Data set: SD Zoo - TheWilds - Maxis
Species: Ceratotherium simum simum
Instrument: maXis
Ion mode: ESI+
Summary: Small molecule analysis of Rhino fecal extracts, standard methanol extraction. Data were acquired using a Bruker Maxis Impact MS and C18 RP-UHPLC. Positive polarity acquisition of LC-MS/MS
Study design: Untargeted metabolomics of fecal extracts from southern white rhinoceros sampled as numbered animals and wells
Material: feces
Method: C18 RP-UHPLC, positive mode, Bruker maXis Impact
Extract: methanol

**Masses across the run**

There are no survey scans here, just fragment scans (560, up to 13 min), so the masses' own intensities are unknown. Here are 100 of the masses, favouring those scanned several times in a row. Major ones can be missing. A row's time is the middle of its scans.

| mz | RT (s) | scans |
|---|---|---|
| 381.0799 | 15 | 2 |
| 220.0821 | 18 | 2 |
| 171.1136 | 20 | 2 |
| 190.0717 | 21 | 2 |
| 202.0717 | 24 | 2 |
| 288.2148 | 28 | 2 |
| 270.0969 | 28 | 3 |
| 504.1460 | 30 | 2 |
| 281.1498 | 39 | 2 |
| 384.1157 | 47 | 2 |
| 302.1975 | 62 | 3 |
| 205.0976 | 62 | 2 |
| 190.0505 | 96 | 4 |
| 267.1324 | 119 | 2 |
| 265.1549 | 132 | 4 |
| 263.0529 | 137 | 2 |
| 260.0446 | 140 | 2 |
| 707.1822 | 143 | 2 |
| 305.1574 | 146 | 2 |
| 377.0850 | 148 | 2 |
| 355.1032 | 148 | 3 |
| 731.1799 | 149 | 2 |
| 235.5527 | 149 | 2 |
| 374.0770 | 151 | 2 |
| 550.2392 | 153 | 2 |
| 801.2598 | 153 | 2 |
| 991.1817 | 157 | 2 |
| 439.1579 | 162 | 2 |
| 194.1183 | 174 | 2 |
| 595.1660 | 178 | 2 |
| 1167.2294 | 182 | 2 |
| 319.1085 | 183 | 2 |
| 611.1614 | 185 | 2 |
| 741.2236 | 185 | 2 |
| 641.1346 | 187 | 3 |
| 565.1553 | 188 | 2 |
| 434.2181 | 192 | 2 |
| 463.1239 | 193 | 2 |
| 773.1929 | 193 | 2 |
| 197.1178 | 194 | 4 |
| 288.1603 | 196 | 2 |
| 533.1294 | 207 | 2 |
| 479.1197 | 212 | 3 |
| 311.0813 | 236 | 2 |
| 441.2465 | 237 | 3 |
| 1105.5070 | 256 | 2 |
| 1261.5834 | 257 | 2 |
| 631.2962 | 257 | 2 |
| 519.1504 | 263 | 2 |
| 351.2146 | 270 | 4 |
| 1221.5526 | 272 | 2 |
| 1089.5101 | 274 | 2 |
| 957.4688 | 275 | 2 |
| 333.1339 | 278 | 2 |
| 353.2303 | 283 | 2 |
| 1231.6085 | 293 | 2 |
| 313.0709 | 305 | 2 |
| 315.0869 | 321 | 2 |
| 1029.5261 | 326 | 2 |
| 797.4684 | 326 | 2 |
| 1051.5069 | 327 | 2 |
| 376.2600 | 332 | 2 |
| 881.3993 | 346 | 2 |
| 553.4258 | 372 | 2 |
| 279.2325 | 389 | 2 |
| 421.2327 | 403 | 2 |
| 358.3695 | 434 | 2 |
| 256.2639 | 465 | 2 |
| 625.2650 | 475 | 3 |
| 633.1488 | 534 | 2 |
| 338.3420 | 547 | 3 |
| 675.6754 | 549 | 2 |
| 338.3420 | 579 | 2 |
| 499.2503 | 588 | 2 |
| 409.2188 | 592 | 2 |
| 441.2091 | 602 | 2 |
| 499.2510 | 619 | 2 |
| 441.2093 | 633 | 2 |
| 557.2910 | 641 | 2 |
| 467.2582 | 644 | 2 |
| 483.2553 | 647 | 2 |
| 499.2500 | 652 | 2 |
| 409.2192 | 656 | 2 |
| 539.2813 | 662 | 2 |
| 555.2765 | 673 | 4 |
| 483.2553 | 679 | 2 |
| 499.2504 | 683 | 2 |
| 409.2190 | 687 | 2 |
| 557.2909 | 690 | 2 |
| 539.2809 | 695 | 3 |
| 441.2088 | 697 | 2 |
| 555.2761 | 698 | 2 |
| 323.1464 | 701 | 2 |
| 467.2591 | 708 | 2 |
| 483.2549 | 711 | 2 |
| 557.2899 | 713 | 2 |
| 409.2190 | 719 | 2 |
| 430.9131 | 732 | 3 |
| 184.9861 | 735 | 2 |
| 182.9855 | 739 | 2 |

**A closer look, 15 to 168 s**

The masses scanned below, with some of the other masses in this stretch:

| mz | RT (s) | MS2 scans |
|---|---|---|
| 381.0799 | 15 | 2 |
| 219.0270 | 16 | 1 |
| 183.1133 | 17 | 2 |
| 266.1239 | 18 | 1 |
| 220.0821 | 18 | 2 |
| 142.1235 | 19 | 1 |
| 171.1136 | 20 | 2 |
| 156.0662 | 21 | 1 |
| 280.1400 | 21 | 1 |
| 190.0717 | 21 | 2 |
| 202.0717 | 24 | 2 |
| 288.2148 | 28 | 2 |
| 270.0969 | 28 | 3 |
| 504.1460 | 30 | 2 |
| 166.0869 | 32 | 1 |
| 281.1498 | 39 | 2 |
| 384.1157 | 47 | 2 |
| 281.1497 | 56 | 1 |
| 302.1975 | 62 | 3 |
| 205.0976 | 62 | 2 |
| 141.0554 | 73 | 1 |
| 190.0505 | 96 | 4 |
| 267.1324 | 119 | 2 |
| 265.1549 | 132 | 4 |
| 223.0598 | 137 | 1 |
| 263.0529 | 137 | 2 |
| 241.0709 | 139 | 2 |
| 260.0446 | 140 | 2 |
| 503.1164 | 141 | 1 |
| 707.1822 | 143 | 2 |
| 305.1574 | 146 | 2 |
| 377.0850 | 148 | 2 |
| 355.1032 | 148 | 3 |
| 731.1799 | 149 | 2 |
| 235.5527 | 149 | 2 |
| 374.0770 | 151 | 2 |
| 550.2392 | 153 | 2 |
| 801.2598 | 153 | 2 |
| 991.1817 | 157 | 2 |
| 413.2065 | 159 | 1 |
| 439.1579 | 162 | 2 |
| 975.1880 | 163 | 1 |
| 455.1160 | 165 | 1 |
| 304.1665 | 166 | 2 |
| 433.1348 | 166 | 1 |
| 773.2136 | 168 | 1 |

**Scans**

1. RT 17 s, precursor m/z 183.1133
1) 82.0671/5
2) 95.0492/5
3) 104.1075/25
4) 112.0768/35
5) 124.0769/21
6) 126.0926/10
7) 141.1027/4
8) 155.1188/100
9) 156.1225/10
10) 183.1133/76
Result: Likely formula C9H14N2O2 ([M+H]+, ion C9H15N2O2+).
Structure candidates for C9H14N2O2 [M+H]+, most likely first:
N-Formylloline, CN(C=O)C1C2CN3CCC(O2)C13 10%
other 90%
Fragment ions:
95.0492 C6H7O+ (loss of C3H8N2O)
112.0768 C6H10NO+ (loss of C3H5NO)
124.0769 C7H10NO+ (loss of C2H5NO)
126.0926 C7H12NO+ (loss of C2H3NO)
141.1027 C7H13N2O+ (loss of C2H2O)
155.1188 C8H15N2O+ (loss of CO)
183.1133 C9H15N2O2+ (precursor)

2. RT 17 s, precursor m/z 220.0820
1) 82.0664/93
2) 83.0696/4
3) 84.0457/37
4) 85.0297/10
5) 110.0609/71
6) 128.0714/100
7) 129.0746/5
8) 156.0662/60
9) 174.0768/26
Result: [M+H]+ of C8H13NO6; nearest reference CC(NC(CCC(=O)O)C(=O)O)C(=O)O, or a close isomer.
Fragment ions:
82.0664 C5H8N+
84.0457 C4H6NO+
85.0297 C4H5O2+
110.0609 C6H8NO+
128.0714 C6H10NO2+ (loss of C2H4O4)
156.0662 C7H10NO3+ (loss of CH2O2 + H2O)
174.0768 C7H12NO4+ (loss of CH2O2)

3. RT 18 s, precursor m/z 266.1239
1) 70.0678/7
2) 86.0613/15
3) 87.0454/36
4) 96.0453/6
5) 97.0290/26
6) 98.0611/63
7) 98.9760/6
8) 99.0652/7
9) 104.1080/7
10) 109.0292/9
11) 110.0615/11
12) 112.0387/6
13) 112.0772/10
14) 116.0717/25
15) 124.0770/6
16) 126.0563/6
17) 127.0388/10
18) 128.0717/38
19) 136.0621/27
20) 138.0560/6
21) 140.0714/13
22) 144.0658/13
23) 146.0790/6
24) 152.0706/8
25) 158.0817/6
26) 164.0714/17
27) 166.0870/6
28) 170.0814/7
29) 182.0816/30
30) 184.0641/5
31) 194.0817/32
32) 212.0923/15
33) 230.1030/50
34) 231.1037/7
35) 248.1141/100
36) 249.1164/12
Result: Composition C10H20NO7+; not identified further. Likely class: Carboxylic acids and derivatives.
Fragment ions:
86.0613 C4H8NO+
87.0454 C4H7O2+
96.0453 C5H6NO+
97.0290 C5H5O2+
98.0611 C5H8NO+
104.1080 C5H14NO+
109.0292 C6H5O2+
110.0615 C6H8NO+
112.0772 C6H10NO+
116.0717 C5H10NO2+
124.0770 C7H10NO+
126.0563 C6H8NO2+
127.0388 C6H7O3+
128.0717 C6H10NO2+
136.0621 C4H10NO4+
138.0560 C7H8NO2+
140.0714 C7H10NO2+
144.0658 C6H10NO3+
152.0706 C8H10NO2+
158.0817 C7H12NO3+
164.0714 C9H10NO2+
166.0870 C9H12NO2+
170.0814 C8H12NO3+
182.0816 C9H12NO3+
194.0817 C10H12NO3+
212.0923 C10H14NO4+ (loss of 3 H2O)
230.1030 C10H16NO5+ (loss of 2 H2O)
248.1141 C10H18NO6+ (loss of H2O)

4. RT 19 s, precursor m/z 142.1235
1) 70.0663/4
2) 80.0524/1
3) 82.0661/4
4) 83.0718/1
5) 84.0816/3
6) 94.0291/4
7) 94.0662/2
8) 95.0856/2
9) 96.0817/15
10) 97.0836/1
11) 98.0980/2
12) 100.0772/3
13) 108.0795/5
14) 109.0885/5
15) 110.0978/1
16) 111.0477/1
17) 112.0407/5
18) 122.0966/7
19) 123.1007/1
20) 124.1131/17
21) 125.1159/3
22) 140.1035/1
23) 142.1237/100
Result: Composition C8H16NO+; not identified further.
Fragment ions:
70.0663 C4H8N+ (loss of C4H8O)
82.0661 C5H8N+ (loss of C3H8O)
84.0816 C5H10N+ (loss of C3H6O)
94.0662 C6H8N+
95.0856 C7H11+ (loss of CH5NO)
96.0817 C6H10N+ (loss of C2H6O)
98.0980 C6H12N+ (loss of C2H4O)
100.0772 C5H10NO+ (loss of C3H6)
110.0978 C7H12N+ (loss of CH4O)
124.1131 C8H14N+ (loss of H2O)
142.1237 C8H16NO+ (precursor)

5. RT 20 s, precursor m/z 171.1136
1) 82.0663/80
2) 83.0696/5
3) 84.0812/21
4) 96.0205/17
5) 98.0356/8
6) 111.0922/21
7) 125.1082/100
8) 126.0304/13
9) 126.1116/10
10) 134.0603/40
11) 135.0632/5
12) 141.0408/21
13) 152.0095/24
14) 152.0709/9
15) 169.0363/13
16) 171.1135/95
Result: Composition C8H15N2O2+; not identified further.
Fragment ions:
82.0663 C5H8N+ (loss of C3H7NO2)
84.0812 C5H10N+ (loss of C3H5NO2)
96.0205 C5H4O2+•
111.0922 C6H11N2+ (loss of C2H4O2)
125.1082 C7H13N2+ (loss of CH2O2)
171.1135 C8H15N2O2+ (precursor)

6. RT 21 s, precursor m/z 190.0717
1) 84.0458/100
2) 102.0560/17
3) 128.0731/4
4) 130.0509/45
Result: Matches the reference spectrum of N-acetyl-dl-glutamic acid. Formula C7H11NO5, ion [M+H]+, structure CC(=O)NC(CCC(=O)O)C(=O)O. No standard was run, so an isomer is possible.
Fragment ions:
84.0458 C4H6NO+
102.0560 C4H8NO2+ (loss of C3H4O3)
130.0509 C5H8NO3+ from *CC(NC(C)=O)C(=O)O

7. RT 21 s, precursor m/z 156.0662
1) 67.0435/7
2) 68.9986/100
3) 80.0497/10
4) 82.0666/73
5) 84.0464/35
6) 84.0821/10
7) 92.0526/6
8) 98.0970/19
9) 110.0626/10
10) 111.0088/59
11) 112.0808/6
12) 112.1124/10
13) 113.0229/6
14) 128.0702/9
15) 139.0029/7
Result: Composition C7H10NO3+; not identified further. May be an in-source fragment. Much of the strong signal is not assigned to this ion.

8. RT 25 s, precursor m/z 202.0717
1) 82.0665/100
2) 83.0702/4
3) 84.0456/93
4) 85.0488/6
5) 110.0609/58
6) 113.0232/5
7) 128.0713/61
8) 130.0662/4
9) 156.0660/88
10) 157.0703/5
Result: Best ion formula, uncertain: C8H12NO5+.
Structure candidates for C8H11NO5 [M+H]+, most likely first:
1-(1-carboxyethyl)-5-oxopyrrolidine-2-carboxylic acid, CC(C(=O)O)N1C(=O)CCC1C(=O)O 16%
1-(1-carboxyethyl)-5-oxopyrrolidine-3-carboxylic acid, CC(C(=O)O)N1CC(C(=O)O)CC1=O 8%
other 76%
Fragment ions:
82.0665 C5H8N+
84.0456 C4H6NO+
110.0609 C6H8NO+ (loss of C2H4O4)
113.0232 C5H5O3+ (loss of C3H7NO2)
128.0713 C6H10NO2+ (loss of C2H2O3)
156.0660 C7H10NO3+ (loss of CH2O2)

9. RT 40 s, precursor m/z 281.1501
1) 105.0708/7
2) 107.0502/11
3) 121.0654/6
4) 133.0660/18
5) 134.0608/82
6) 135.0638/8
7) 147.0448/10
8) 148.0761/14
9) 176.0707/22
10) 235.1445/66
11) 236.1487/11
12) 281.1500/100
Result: Best ion formula, uncertain: C14H21N2O4+.
Structure candidates for C14H20N2O4 [M+H]+, most likely first:
CCC(C)C(N=Cc1c(CO)cnc(C)c1O)C(=O)O 17%
Val-Tyr, CC(C)C(N)C(=O)NC(Cc1ccc(O)cc1)C(=O)O 3%
other 80%
Fragment ions:
105.0708 C8H9+
107.0502 C7H7O+
121.0654 C8H9O+
133.0660 C9H9O+
134.0608 C8H8NO+
147.0448 C9H7O2+
148.0761 C9H10NO+
176.0707 C10H10NO2+
235.1445 C13H19N2O2+ (loss of CH2O2)
281.1500 C14H21N2O4+ (precursor)

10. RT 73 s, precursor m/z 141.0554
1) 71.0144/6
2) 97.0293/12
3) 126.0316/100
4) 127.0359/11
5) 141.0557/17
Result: Likely formula C7H8O3 ([M+H]+, ion C7H9O3+). Likely class: Pyrans.
Structure candidates for C7H8O3 [M+H]+, most likely first:
Ethyl maltol, CCc1occc(=O)c1O 47%
3-Methoxy-2-methyl-4H-pyran-4-one, COc1c(C)occc1=O 14%
3-ethyl-5-hydroxypyran-4-one, CCc1cocc(O)c1=O 10%
other 29%
Fragment ions:
97.0293 C5H5O2+ (loss of C2H4O)
126.0316 C6H6O3+•
141.0557 C7H9O3+ (precursor)

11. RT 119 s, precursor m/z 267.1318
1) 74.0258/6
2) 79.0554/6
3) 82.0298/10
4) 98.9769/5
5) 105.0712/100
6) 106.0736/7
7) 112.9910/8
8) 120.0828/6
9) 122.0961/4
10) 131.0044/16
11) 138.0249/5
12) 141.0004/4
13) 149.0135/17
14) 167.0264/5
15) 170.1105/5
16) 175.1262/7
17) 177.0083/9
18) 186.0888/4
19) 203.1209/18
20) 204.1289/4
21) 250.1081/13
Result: Fragments with one fitting formula: 82.0298 C4H4NO+, 79.0554 C6H7+.

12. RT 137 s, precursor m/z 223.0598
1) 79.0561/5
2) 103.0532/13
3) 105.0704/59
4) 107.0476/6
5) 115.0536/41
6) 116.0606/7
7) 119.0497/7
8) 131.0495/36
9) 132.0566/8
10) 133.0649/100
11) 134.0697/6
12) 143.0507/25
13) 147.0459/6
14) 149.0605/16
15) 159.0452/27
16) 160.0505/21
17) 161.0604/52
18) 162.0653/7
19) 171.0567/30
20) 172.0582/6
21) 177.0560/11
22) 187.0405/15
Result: Composition C11H11O5+; not identified further.
Fragment ions:
105.0704 C8H9+
119.0497 C8H7O+
131.0495 C9H7O+ (loss of C2H4O4)
133.0649 C9H9O+ (loss of C2H2O4)
143.0507 C10H7O+ (loss of CH4O4)
147.0459 C9H7O2+ (loss of C2H4O3)
149.0605 C9H9O2+ (loss of C2H2O3)
159.0452 C10H7O2+ (loss of CH2O2 + H2O)
161.0604 C10H9O2+ (loss of CH2O3)
177.0560 C10H9O3+ (loss of CH2O2)
187.0405 C11H7O3+ (loss of 2 H2O)

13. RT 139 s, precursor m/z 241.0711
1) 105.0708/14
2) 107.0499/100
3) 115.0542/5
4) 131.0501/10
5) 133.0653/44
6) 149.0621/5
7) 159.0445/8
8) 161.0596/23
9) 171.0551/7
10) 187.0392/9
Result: [M+H]+ of C11H12O6; best candidate, uncertain: Eucomic acid, O=C(O)CC(O)(Cc1ccc(O)cc1)C(=O)O.
Structure candidates for C11H12O6 [M+H]+, most likely first:
Eucomic acid, O=C(O)CC(O)(Cc1ccc(O)cc1)C(=O)O 61%
2-hydroxy-2-[2-(4-hydroxyphenyl)ethyl]propanedioic acid, O=C(O)C(O)(CCc1ccc(O)cc1)C(=O)O 4%
O=C(O)C(Cc1ccc(O)c(CO)c1)C(=O)O 3%
other 32%
Fragment ions:
105.0708 C8H9+
107.0499 C7H7O+
115.0542 C9H7+
131.0501 C9H7O+
133.0653 C9H9O+
159.0445 C10H7O2+
187.0392 C11H7O3+ (loss of 3 H2O)

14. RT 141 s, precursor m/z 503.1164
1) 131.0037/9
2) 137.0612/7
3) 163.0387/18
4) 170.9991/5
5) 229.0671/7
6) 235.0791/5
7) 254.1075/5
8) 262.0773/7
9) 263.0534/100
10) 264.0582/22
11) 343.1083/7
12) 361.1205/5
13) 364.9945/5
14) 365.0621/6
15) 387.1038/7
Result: Elutes with scan 13, and together they fit one molecule, C11H12O6, as [M+H]+ there and [2M+Na]+ here. [2M+Na]+ of C11H12O6; best candidate, uncertain: Eucomic acid, O=C(O)CC(O)(Cc1ccc(O)cc1)C(=O)O. Another ion of the same compound would help confirm this.
Fragment ions:
137.0612 C8H9O2+
229.0671 C17H9O+
235.0791 C7H16NaO7+
263.0534 C11H12NaO6+

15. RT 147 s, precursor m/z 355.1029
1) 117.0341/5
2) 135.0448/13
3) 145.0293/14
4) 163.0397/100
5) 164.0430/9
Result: [M+H]+, C16H18O9, O=C(C=Cc1ccc(O)c(O)c1)OC1CC(O)(C(=O)O)CC(O)C1O, Chlorogenic Acid [level 2] Alternative with the same formula: Cryptochlorogenic acid (O=C(C=Cc1ccc(O)c(O)c1)OC1C(O)CC(O)(C(=O)O)CC1O).
Fragment ions:
117.0341 C8H5O+
135.0448 C8H7O2+
145.0293 C9H5O2+
163.0397 C9H7O3+

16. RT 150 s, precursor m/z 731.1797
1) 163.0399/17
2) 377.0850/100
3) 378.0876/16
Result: Elutes with scan 15, and together they fit one molecule, C16H18O9, as [M+H]+ there and [2M+Na]+ here. The ion is then C32H36NaO18+.
Fragment ions:
163.0399 C9H7O3+

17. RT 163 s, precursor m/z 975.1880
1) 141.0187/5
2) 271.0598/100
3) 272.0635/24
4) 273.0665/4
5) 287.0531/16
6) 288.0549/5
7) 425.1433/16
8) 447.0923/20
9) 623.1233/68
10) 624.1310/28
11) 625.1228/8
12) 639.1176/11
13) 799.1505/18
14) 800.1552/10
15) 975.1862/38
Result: Likely formula C39H42O29 ([M+H]+, ion C39H43O29+).

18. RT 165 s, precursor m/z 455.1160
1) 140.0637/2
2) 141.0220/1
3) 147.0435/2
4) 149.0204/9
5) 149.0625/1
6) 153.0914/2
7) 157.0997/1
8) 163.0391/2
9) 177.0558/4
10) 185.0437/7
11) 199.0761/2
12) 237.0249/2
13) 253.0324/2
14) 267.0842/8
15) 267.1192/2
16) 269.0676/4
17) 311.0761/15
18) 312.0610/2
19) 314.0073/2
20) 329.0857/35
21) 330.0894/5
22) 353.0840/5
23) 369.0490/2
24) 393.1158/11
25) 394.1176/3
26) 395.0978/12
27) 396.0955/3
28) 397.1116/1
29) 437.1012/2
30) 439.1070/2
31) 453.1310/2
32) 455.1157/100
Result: [M+Na]+ of C18H24O12. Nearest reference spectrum Licoagroside B, Cc1occc(=O)c1OC1OC(COC(=O)CC(C)(O)CC(=O)O)C(O)C(O)C1O; the fit is partial, so an isomer is as likely.
Fragment ions:
185.0437 C6H10NaO5+
267.0842 C11H16NaO6+
269.0676 C12H13O7+
329.0857 C12H18NaO9+
393.1158 C17H22NaO9+ (loss of CH2O3)
395.0978 C16H20NaO10+ (loss of C2H4O2)
455.1157 C18H24NaO12+ (precursor)

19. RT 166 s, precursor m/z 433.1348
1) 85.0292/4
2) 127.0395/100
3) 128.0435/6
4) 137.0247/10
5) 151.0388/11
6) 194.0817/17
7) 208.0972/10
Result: Elutes with scan 18, and together they fit one molecule, C18H24O12, as [M+Na]+ there and [M+H]+ here. [M+H]+ of C18H24O12; a weak lead is Licoagroside B, Cc1occc(=O)c1OC1OC(COC(=O)CC(C)(O)CC(=O)O)C(O)C(O)C1O or something close to it.
Structure candidates for C18H24O12 [M+H]+, most likely first:
Licoagroside B, Cc1occc(=O)c1OC1OC(COC(=O)CC(C)(O)CC(=O)O)C(O)C(O)C1O 21%
other 79%
Fragment ions:
85.0292 C4H5O2+
127.0395 C6H7O3+
137.0247 C7H5O3+

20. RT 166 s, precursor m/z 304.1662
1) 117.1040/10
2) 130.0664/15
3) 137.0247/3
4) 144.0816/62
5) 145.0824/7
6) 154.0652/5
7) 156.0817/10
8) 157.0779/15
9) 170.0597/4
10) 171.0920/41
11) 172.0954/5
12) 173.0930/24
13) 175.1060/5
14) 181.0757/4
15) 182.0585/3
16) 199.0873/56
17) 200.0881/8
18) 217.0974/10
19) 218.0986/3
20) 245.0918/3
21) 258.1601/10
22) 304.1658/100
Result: Composition C16H22N3O3+; not identified further.
Fragment ions:
130.0664 C9H8N+
137.0247 C7H5O3+
144.0816 C10H10N+
154.0652 C11H8N+
156.0817 C11H10N+
157.0779 C10H9N2+
171.0920 C11H11N2+
173.0930 C7H13N2O3+
199.0873 C12H11N2O+
217.0974 C12H13N2O2+ (loss of C4H9NO)
258.1601 C15H20N3O+ (loss of CH2O2)
304.1658 C16H22N3O3+ (precursor)

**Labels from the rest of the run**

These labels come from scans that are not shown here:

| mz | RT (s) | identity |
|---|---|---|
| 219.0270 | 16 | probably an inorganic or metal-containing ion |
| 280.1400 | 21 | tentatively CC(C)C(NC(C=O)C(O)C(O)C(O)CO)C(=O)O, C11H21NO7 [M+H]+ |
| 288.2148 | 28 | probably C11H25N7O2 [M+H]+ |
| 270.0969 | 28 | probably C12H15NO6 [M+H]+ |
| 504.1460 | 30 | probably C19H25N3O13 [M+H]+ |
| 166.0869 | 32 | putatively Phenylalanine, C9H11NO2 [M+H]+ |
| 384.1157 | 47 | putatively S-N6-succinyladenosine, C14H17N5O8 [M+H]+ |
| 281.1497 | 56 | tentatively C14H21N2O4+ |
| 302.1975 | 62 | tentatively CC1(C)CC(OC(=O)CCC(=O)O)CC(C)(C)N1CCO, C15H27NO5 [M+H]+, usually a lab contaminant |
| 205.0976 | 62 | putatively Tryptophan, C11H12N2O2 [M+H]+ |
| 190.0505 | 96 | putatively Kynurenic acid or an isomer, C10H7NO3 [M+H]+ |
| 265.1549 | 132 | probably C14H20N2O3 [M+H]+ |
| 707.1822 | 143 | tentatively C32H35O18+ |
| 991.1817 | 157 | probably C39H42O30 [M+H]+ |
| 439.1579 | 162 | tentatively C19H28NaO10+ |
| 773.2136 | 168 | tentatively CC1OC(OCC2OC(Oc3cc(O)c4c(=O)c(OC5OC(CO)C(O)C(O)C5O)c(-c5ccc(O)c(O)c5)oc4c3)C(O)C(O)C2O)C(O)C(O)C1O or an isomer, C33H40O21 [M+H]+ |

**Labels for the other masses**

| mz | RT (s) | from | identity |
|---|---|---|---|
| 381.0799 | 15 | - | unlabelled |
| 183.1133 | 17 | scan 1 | probably C9H14N2O2 [M+H]+ |
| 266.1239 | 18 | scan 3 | C10H20NO7+ |
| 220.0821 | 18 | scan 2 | tentatively CC(NC(CCC(=O)O)C(=O)O)C(=O)O or an isomer, C8H13NO6 [M+H]+ |
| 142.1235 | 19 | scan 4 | C8H16NO+ |
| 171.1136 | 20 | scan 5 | C8H15N2O2+ |
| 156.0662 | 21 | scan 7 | probably C7H10NO3+ (the spectrum may be mixed) |
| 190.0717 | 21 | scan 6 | putatively N-acetyl-dl-glutamic acid, C7H11NO5 [M+H]+ |
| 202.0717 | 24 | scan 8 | tentatively C8H12NO5+ |
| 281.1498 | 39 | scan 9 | tentatively C14H21N2O4+ |
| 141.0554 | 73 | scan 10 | probably C7H8O3 [M+H]+ |
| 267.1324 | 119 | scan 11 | unlabelled |
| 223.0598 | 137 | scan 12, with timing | probably [M+H-H2O]+ of the molecule that gives 241.0709 (tentatively Eucomic acid) |
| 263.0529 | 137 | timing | probably [M+Na]+ of the molecule that gives 241.0709 (tentatively Eucomic acid) |
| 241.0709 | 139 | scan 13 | tentatively Eucomic acid, C11H12O6 [M+H]+ |
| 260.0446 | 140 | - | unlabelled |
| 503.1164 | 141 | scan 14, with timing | probably [2M+Na]+ of the molecule that gives 241.0709 (tentatively Eucomic acid) |
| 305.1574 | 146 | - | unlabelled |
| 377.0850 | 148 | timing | probably [M+Na]+ of the molecule that gives 355.1032 (putatively Chlorogenic Acid or an isomer) |
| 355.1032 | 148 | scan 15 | putatively Chlorogenic Acid or an isomer, C16H18O9 [M+H]+ |
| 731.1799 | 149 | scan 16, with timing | probably [2M+Na]+ of the molecule that gives 355.1032 (putatively Chlorogenic Acid or an isomer) |
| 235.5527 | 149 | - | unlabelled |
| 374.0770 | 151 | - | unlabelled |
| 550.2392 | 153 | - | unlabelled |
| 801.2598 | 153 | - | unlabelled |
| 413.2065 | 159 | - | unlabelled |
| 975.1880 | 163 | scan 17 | probably C39H42O29 [M+H]+ |
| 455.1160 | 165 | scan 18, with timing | probably [M+Na]+ of the molecule that gives 433.1348 (tentatively Licoagroside B or an isomer) |
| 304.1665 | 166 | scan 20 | C16H22N3O3+ |
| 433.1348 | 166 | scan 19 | tentatively Licoagroside B or an isomer, C18H24O12 [M+H]+ |

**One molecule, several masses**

- At 139 s, 4 masses probably come from one molecule, tentatively Eucomic acid (C11H12O6): 241.0709 [M+H]+, 263.0529 [M+Na]+, 223.0598 [M+H-H2O]+ and 503.1164 [2M+Na]+.
- At 148 s, 3 masses probably come from one molecule, putatively Chlorogenic Acid or an isomer (C16H18O9): 355.1032 [M+H]+, 377.0850 [M+Na]+ and 731.1799 [2M+Na]+.
- At 166 s, 2 masses probably come from one molecule, tentatively Licoagroside B or an isomer (C18H24O12): 433.1348 [M+H]+ and 455.1160 [M+Na]+.